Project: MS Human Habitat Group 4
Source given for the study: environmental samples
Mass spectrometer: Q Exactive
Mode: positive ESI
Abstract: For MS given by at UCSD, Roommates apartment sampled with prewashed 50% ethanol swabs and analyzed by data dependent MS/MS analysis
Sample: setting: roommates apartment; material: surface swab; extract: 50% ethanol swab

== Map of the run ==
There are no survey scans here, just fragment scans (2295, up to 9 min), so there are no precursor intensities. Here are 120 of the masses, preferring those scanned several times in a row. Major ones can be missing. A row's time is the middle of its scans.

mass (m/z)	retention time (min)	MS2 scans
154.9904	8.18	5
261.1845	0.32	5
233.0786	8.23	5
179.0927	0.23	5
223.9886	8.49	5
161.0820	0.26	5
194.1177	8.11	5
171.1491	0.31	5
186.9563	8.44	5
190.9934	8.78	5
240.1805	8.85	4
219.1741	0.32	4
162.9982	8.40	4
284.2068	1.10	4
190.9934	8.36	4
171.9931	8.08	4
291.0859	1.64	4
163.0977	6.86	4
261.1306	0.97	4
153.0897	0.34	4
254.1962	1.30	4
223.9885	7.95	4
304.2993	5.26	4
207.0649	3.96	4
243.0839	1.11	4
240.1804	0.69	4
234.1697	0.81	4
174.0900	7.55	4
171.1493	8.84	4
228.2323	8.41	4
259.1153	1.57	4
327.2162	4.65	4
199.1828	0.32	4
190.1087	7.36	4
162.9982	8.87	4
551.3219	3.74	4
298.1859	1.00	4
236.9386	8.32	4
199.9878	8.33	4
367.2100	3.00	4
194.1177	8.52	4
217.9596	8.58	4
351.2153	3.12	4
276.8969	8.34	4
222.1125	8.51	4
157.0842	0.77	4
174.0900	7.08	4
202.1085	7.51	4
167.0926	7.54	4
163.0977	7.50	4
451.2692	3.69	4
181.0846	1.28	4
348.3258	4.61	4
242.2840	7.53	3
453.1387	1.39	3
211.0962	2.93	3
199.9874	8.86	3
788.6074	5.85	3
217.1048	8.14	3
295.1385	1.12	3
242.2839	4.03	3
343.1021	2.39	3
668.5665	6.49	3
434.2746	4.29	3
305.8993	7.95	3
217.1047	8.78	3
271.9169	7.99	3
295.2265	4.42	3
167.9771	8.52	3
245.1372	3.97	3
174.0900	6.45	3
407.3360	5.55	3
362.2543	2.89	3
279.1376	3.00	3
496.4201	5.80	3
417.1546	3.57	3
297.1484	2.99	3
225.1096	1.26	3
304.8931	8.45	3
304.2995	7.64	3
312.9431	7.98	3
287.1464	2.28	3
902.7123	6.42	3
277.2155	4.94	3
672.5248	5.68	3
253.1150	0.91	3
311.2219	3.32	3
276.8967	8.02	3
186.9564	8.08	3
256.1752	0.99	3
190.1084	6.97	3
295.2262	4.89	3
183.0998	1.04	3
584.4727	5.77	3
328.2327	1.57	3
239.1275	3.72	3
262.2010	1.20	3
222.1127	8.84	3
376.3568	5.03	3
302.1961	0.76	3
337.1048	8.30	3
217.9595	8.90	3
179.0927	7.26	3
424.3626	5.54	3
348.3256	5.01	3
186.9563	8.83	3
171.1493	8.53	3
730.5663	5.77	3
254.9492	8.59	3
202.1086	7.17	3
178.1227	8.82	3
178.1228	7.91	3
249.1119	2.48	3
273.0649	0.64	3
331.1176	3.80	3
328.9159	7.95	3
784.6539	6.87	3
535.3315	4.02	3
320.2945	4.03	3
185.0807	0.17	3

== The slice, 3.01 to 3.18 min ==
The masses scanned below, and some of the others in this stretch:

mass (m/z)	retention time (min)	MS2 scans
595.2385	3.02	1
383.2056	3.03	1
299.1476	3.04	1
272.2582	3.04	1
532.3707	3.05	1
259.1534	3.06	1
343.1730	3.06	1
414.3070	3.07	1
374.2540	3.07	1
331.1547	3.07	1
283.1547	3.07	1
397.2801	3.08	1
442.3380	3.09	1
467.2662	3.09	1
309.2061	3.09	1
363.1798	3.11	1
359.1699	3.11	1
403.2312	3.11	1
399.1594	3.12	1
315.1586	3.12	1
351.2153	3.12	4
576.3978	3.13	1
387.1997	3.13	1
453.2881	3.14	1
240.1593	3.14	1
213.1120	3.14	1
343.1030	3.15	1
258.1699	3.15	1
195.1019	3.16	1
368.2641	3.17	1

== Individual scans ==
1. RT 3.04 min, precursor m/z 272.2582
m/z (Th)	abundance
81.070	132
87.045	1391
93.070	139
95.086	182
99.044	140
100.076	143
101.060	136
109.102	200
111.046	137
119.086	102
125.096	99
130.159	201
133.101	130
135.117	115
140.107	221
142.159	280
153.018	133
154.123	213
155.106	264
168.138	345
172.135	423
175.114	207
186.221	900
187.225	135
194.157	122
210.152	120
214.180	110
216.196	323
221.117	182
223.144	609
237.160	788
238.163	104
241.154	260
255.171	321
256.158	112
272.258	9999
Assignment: Ion formula C16H34NO2+; adduct and structure open.
Peak formulas, by exact mass: 272.258: C16H34NO2+ (precursor) | 216.196: C12H26NO2+ (C4H8 lost) | 214.180: C12H24NO2+ (C4H10 lost) | 186.221: C12H28N+ (C4H6O2 lost) | 142.159: C9H20N+ (C7H14O2 lost) | 140.107: C8H14NO+ | 135.117: C10H15+ | 130.159: C8H20N+ (C8H14O2 lost) | 125.096: C8H13O+ | 119.086: C9H11+ | 109.102: C8H13+ | 101.060: C5H9O2+ (C11H25N lost) | 100.076: C5H10NO+ (C11H24O lost) | 99.044: C5H7O2+ | 95.086: C7H11+ | 93.070: C7H9+ | 87.045: C4H7O2+ (C12H27N lost) | 81.070: C6H9+

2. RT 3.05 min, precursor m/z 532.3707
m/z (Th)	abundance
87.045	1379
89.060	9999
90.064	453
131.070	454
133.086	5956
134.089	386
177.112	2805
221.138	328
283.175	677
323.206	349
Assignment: Ion C24H54NO11+, likely [M+NH4]+ of C24H50O11; structure open. Class: Organooxygen compounds.
Candidates for C24H50O11 [M+NH4]+, with the chance of each: CC(CO)OCC(C)OCC(C)OCC(C)OCCOCCOCCOCCOCCOCCO (in silico): 0.08 | CCCCOCCOCCOCCOCCOCCOCCOCCOCCOCCOCCO: 0.08 | CCC(C)OCCOCCOCCOCCOCCOCCOCCOCCOCCOCCO: 0.04 | something else: 0.80
Peak formulas, by exact mass: 283.175: C12H27O7+ | 177.112: C8H17O4+ | 131.070: C6H11O3+ | 89.060: C4H9O2+ | 87.045: C4H7O2+

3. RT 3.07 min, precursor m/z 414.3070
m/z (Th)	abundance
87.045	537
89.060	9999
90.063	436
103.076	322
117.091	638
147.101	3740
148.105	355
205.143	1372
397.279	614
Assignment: Ion C19H44NO8+, likely [M+NH4]+ of C19H40O8; structure open.
Peak formulas, by exact mass: 397.279: C19H41O8+ (NH3 lost) | 205.143: C10H21O4+ | 147.101: C7H15O3+ | 117.091: C6H13O2+ | 89.060: C4H9O2+ | 87.045: C4H7O2+

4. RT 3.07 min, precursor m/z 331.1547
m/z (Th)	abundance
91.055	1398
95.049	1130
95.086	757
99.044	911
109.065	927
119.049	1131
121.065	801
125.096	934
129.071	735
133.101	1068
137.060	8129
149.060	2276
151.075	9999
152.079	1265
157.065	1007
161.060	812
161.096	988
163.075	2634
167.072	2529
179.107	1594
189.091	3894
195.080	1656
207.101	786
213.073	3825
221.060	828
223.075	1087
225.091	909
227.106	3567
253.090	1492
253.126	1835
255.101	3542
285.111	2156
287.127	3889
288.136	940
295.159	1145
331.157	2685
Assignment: Ion C19H23O5+, likely [M+H]+ of C19H22O5; structure open.
Peak formulas, by exact mass: 331.157: C19H23O5+ (precursor) | 287.127: C17H19O4+ (C2H4O lost) | 285.111: C17H17O4+ (C2H6O lost) | 255.101: C16H15O3+ (C3H8O2 lost) | 227.106: C15H15O2+ (C4H8O3 lost) | 225.091: C15H13O2+ (C4H10O3 lost) | 207.101: C12H15O3+ (C7H8O2 lost) | 195.080: C14H11O+ (C5H12O4 lost) | 189.091: C12H13O2+ (C7H10O3 lost) | 179.107: C11H15O2+ (C8H8O3 lost) | 163.075: C10H11O2+ (C9H12O3 lost) | 161.096: C11H13O+ (C8H10O4 lost) | 161.060: C10H9O2+ (C9H14O3 lost) | 157.065: C11H9O+ (C8H14O4 lost) | 151.075: C9H11O2+ (C10H12O3 lost) | 149.060: C9H9O2+ (C10H14O3 lost) | 137.060: C8H9O2+ (C11H14O3 lost) | 125.096: C8H13O+ | 121.065: C8H9O+ | 119.049: C8H7O+ | 109.065: C7H9O+ | 99.044: C5H7O2+ | 95.086: C7H11+ | 95.049: C6H7O+ | 91.055: C7H7+

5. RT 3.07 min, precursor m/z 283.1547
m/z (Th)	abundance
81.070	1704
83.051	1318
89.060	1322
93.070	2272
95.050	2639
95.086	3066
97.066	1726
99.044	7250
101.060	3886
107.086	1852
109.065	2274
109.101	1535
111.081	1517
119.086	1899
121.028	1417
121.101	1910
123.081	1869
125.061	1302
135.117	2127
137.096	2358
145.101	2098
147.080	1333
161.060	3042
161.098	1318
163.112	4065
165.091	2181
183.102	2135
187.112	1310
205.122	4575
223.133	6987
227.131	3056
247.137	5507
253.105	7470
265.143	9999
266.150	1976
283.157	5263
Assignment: Mass differences fit C6H10O4 to 137.096, C6H10O5 to 121.101. Small ions: 145.101 C11H13+, 135.117 C10H15+, 121.101 C9H13+, 119.086 C9H11+, 111.081 C7H11O+, 109.101 C8H13+, 109.065 C7H9O+, 107.086 C8H11+, 101.060 C5H9O2+, 99.044 C5H7O2+, 95.086 C7H11+, 95.050 C6H7O+, 93.070 C7H9+, 89.060 C4H9O2+, 81.070 C6H9+.

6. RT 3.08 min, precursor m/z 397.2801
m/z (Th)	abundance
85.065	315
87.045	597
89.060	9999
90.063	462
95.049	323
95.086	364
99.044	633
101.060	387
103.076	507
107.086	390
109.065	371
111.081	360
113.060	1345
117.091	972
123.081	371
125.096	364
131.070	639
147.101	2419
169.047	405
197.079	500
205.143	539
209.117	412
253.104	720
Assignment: Comes out with scan 3, and the two masses fit one molecule, C19H40O8, as [M+NH4]+ there and [M+H]+ here. So this ion is probably C19H41O8+.
Peak formulas, by exact mass: 209.117: C12H17O3+ | 205.143: C10H21O4+ (C9H20O4 lost) | 147.101: C7H15O3+ | 131.070: C6H11O3+ | 117.091: C6H13O2+ | 113.060: C6H9O2+ | 103.076: C5H11O2+ | 99.044: C5H7O2+ | 89.060: C4H9O2+ | 87.045: C4H7O2+

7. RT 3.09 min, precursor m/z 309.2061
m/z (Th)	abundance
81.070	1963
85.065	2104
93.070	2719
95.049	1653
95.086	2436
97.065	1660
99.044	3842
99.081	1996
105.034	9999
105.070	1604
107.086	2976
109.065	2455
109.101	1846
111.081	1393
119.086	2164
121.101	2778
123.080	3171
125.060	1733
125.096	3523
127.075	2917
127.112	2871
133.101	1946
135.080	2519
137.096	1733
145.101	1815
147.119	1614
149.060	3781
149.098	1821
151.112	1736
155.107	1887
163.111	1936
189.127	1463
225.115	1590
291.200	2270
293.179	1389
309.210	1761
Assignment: Ion formula C18H29O4+; adduct and structure open.
Peak formulas, by exact mass: 309.210: C18H29O4+ (precursor) | 189.127: C13H17O+ (C5H12O3 lost) | 163.111: C11H15O+ (C7H14O3 lost) | 155.107: C9H15O2+ (C9H14O2 lost) | 151.112: C10H15O+ (C8H14O3 lost) | 149.060: C9H9O2+ (C9H20O2 lost) | 145.101: C11H13+ (C7H16O4 lost) | 137.096: C9H13O+ (C9H16O3 lost) | 135.080: C9H11O+ (C9H18O3 lost) | 127.112: C8H15O+ (C10H14O3 lost) | 127.075: C7H11O2+ (C11H18O2 lost) | 125.096: C8H13O+ (C10H16O3 lost) | 125.060: C7H9O2+ (C11H20O2 lost) | 123.080: C8H11O+ (C10H18O3 lost) | 121.101: C9H13+ (C9H16O4 lost) | 119.086: C9H11+ (C9H18O4 lost) | 111.081: C7H11O+ (C11H18O3 lost) | 109.101: C8H13+ | 109.065: C7H9O+ | 107.086: C8H11+ | 105.070: C8H9+ | 105.034: C7H5O+ | 99.081: C6H11O+ | 99.044: C5H7O2+ | 97.065: C6H9O+ | 95.086: C7H11+ | 95.049: C6H7O+ | 93.070: C7H9+ | 85.065: C5H9O+ | 81.070: C6H9+

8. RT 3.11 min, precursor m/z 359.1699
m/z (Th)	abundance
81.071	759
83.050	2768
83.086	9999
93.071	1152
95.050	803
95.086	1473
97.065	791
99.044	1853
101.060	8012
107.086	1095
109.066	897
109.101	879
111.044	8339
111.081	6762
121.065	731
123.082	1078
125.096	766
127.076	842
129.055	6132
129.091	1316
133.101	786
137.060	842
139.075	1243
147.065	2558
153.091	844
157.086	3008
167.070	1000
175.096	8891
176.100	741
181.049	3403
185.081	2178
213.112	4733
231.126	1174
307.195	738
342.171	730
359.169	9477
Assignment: Ion formula probably C17H27O8+. This scan alone may not settle the call.
Peak formulas, by exact mass: 359.169: C17H27O8+ (precursor) | 213.112: C11H17O4+ (C6H10O4 lost) | 185.081: C9H13O4+ (C8H14O4 lost) | 181.049: C9H9O4+ (C8H18O4 lost) | 175.096: C8H15O4+ (C9H12O4 lost) | 167.070: C9H11O3+ (C8H16O5 lost) | 157.086: C8H13O3+ | 153.091: C9H13O2+ | 147.065: C6H11O4+ | 139.075: C8H11O2+ | 137.060: C8H9O2+ | 129.091: C7H13O2+ | 129.055: C6H9O3+ | 127.076: C7H11O2+ | 125.096: C8H13O+ | 121.065: C8H9O+ | 111.081: C7H11O+ | 111.044: C6H7O2+ | 109.101: C8H13+ | 107.086: C8H11+ | 101.060: C5H9O2+ | 99.044: C5H7O2+ | 97.065: C6H9O+ | 95.086: C7H11+ | 95.050: C6H7O+ | 83.086: C6H11+ | 83.050: C5H7O+

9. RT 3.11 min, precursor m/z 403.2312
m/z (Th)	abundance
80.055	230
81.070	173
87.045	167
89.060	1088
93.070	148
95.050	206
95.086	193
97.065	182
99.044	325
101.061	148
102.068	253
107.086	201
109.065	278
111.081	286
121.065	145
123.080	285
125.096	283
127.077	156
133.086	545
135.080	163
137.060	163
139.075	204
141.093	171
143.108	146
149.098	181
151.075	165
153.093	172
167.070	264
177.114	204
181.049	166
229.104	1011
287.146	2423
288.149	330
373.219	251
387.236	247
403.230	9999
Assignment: Small ions: 121.065 C8H9O+, 107.086 C8H11+, 99.044 C5H7O2+, 97.065 C6H9O+, 95.086 C7H11+, 95.050 C6H7O+, 93.070 C7H9+, 89.060 C4H9O2+, 87.045 C4H7O2+, 81.070 C6H9+. Commonly read as 89.060 (polyethylene glycol unit), though other structures fit.

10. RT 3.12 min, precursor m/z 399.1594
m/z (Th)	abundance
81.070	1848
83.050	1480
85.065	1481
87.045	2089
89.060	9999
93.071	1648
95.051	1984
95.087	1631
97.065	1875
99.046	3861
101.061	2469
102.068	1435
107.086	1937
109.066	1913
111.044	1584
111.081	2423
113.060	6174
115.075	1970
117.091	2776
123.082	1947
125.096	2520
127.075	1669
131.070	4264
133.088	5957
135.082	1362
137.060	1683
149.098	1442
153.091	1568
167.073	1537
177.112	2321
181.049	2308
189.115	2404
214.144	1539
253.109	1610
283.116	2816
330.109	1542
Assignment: Small ions: 117.091 C6H13O2+, 113.060 C6H9O2+, 111.044 C6H7O2+, 107.086 C8H11+, 97.065 C6H9O+, 89.060 C4H9O2+, 87.045 C4H7O2+, 85.065 C5H9O+, 83.050 C5H7O+, 81.070 C6H9+. Commonly read as 89.060 (polyethylene glycol unit), though other structures fit.

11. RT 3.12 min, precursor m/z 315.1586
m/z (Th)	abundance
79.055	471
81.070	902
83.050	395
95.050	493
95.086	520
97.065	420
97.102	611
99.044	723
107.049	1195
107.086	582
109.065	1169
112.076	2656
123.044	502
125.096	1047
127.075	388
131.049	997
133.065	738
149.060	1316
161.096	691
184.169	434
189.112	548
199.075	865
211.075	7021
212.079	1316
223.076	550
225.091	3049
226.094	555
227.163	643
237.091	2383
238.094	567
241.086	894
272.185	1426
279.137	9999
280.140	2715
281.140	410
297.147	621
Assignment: Ion formula C19H23O4+; adduct and structure open. This scan alone may not settle the call.
Peak formulas, by exact mass: 297.147: C19H21O3+ (H2O lost) | 279.137: C19H19O2+ (2 H2O lost) | 241.086: C15H13O3+ (C4H10O lost) | 237.091: C16H13O2+ | 225.091: C15H13O2+ (C4H10O2 lost) | 211.075: C14H11O2+ (C5H12O2 lost) | 199.075: C13H11O2+ (C6H12O2 lost) | 189.112: C9H17O4+ (C10H6 lost) | 161.096: C11H13O+ (C8H10O3 lost) | 149.060: C9H9O2+ (C10H14O2 lost) | 133.065: C9H9O+ (C10H14O3 lost) | 131.049: C9H7O+ (C10H16O3 lost) | 125.096: C8H13O+ (C11H10O3 lost) | 123.044: C7H7O2+ (C12H16O2 lost) | 109.065: C7H9O+ | 107.086: C8H11+ | 107.049: C7H7O+ | 99.044: C5H7O2+ | 97.102: C7H13+ | 97.065: C6H9O+ | 95.086: C7H11+ | 95.050: C6H7O+ | 81.070: C6H9+ | 79.055: C6H7+

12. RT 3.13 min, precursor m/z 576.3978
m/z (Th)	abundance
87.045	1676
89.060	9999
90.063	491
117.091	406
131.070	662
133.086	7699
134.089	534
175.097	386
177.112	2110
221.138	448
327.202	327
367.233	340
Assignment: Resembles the [M+NH4]+ spectrum of undecaethylene glycol (OCCOCCOCCOCCOCCOCCOCCOCCOCCOCCOCCO, m/z 520.3328); the precursor differs by +C4H8. So [M+NH4]+ of C26H54O12. Treat the relationship as a lead only.
Peak formulas, by exact mass: 327.202: C14H31O8+ | 221.138: C10H21O5+ | 177.112: C8H17O4+ | 175.097: C8H15O4+ | 131.070: C6H11O3+ | 89.060: C4H9O2+ | 87.045: C4H7O2+

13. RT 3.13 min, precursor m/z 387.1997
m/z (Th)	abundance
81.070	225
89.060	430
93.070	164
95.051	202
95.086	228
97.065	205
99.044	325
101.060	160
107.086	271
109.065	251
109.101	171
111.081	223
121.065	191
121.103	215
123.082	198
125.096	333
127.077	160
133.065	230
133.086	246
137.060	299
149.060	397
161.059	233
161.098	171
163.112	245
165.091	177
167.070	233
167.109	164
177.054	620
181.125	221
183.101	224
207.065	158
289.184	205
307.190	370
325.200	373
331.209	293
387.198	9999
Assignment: Small ions: 111.081 C7H11O+, 109.101 C8H13+, 109.065 C7H9O+, 107.086 C8H11+, 101.060 C5H9O2+, 99.044 C5H7O2+, 97.065 C6H9O+, 95.086 C7H11+, 93.070 C7H9+, 89.060 C4H9O2+, 81.070 C6H9+. Commonly read as 89.060 (polyethylene glycol unit), though other structures fit. Tentative formulas, best first: C19H31O8+, score 0.36.

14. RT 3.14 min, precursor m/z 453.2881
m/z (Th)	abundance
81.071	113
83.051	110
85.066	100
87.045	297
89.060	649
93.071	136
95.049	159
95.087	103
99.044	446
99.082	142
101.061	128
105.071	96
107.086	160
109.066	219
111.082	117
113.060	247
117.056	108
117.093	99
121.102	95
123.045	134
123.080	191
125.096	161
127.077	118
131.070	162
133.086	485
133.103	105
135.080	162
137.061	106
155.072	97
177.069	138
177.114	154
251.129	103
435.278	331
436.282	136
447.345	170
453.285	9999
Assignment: Mass differences fit H2O to 435.278. Small ions: 125.096 C8H13O+, 123.045 C7H7O2+, 107.086 C8H11+, 99.044 C5H7O2+, 95.049 C6H7O+, 89.060 C4H9O2+, 87.045 C4H7O2+. Commonly read as 89.060 (polyethylene glycol unit), though other structures fit.

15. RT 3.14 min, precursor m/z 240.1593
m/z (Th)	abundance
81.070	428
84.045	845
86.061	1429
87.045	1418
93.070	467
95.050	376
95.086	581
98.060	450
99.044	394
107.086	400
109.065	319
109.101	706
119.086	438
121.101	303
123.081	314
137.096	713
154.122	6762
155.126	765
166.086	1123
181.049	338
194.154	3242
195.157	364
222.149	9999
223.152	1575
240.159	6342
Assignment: Ion formula C13H22NO3+; adduct and structure open.
Peak formulas, by exact mass: 240.159: C13H22NO3+ (precursor) | 222.149: C13H20NO2+ (H2O lost) | 194.154: C12H20NO+ (CH2O2 lost) | 166.086: C9H12NO2+ (C4H10O lost) | 154.122: C9H16NO+ (C4H6O2 lost) | 137.096: C9H13O+ (C4H9NO2 lost) | 119.086: C9H11+ (C4H11NO3 lost) | 109.101: C8H13+ (C5H9NO3 lost) | 98.060: C5H8NO+ (C8H14O2 lost) | 95.086: C7H11+ (C6H11NO3 lost) | 93.070: C7H9+ (C6H13NO3 lost) | 87.045: C4H7O2+ (C9H15NO lost) | 86.061: C4H8NO+ (C9H14O2 lost) | 84.045: C4H6NO+ (C9H16O2 lost) | 81.070: C6H9+ (C7H13NO3 lost)

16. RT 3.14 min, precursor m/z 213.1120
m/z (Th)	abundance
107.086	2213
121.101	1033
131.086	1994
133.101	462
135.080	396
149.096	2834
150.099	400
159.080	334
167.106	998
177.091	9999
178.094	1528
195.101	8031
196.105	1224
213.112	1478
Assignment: Ion formula C11H17O4+; adduct and structure open.
Peak formulas, by exact mass: 213.112: C11H17O4+ (precursor) | 195.101: C11H15O3+ (H2O lost) | 177.091: C11H13O2+ (2 H2O lost) | 167.106: C10H15O2+ (CH2O2 lost) | 149.096: C10H13O+ (CH2O2 + H2O lost) | 131.086: C10H11+ | 121.101: C9H13+ (C2H4O4 lost) | 107.086: C8H11+ (C3H6O4 lost)

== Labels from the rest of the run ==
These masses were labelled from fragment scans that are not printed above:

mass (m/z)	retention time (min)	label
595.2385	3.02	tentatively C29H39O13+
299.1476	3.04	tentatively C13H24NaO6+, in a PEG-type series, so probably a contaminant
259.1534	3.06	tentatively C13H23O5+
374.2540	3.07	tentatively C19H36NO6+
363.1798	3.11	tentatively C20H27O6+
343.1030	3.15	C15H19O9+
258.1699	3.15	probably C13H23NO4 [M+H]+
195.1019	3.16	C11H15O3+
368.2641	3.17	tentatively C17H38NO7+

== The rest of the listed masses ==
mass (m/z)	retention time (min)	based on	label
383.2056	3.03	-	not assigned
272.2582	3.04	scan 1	C16H34NO2+
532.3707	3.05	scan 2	probably C24H50O11 [M+NH4]+, in a PEG-type series, so probably a contaminant
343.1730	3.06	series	likely a PEG-type polymer or detergent, one of a series with steps of C2H4O
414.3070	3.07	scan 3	probably C19H40O8 [M+NH4]+
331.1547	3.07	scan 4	probably C19H22O5 [M+H]+
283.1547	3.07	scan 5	not assigned
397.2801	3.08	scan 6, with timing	probably [M+H]+ of the molecule that gives 414.3070 (C19H40O8)
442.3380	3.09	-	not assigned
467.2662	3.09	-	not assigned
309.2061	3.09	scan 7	C18H29O4+
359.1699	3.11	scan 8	tentatively C17H27O8+
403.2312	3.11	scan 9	not assigned
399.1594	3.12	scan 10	not assigned
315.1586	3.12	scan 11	probably C19H23O4+
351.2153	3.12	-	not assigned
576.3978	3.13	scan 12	probably C26H54O12 [M+NH4]+, in a PEG-type series, so probably a contaminant
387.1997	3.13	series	likely a PEG-type polymer or detergent, one of a series with steps of C2H4O
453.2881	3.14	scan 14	not assigned
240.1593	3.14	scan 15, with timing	probably [M+H-H2O]+ of the molecule that gives 258.1699 (C13H23NO4)
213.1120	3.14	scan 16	C11H17O4+

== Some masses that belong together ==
- At 3.07 min, 2 masses probably come from one molecule, C19H40O8: 414.3070 [M+NH4]+ and 397.2801 [M+H]+.
- At 3.15 min, 2 masses probably come from one molecule, C13H23NO4: 258.1699 [M+H]+ and 240.1593 [M+H-H2O]+.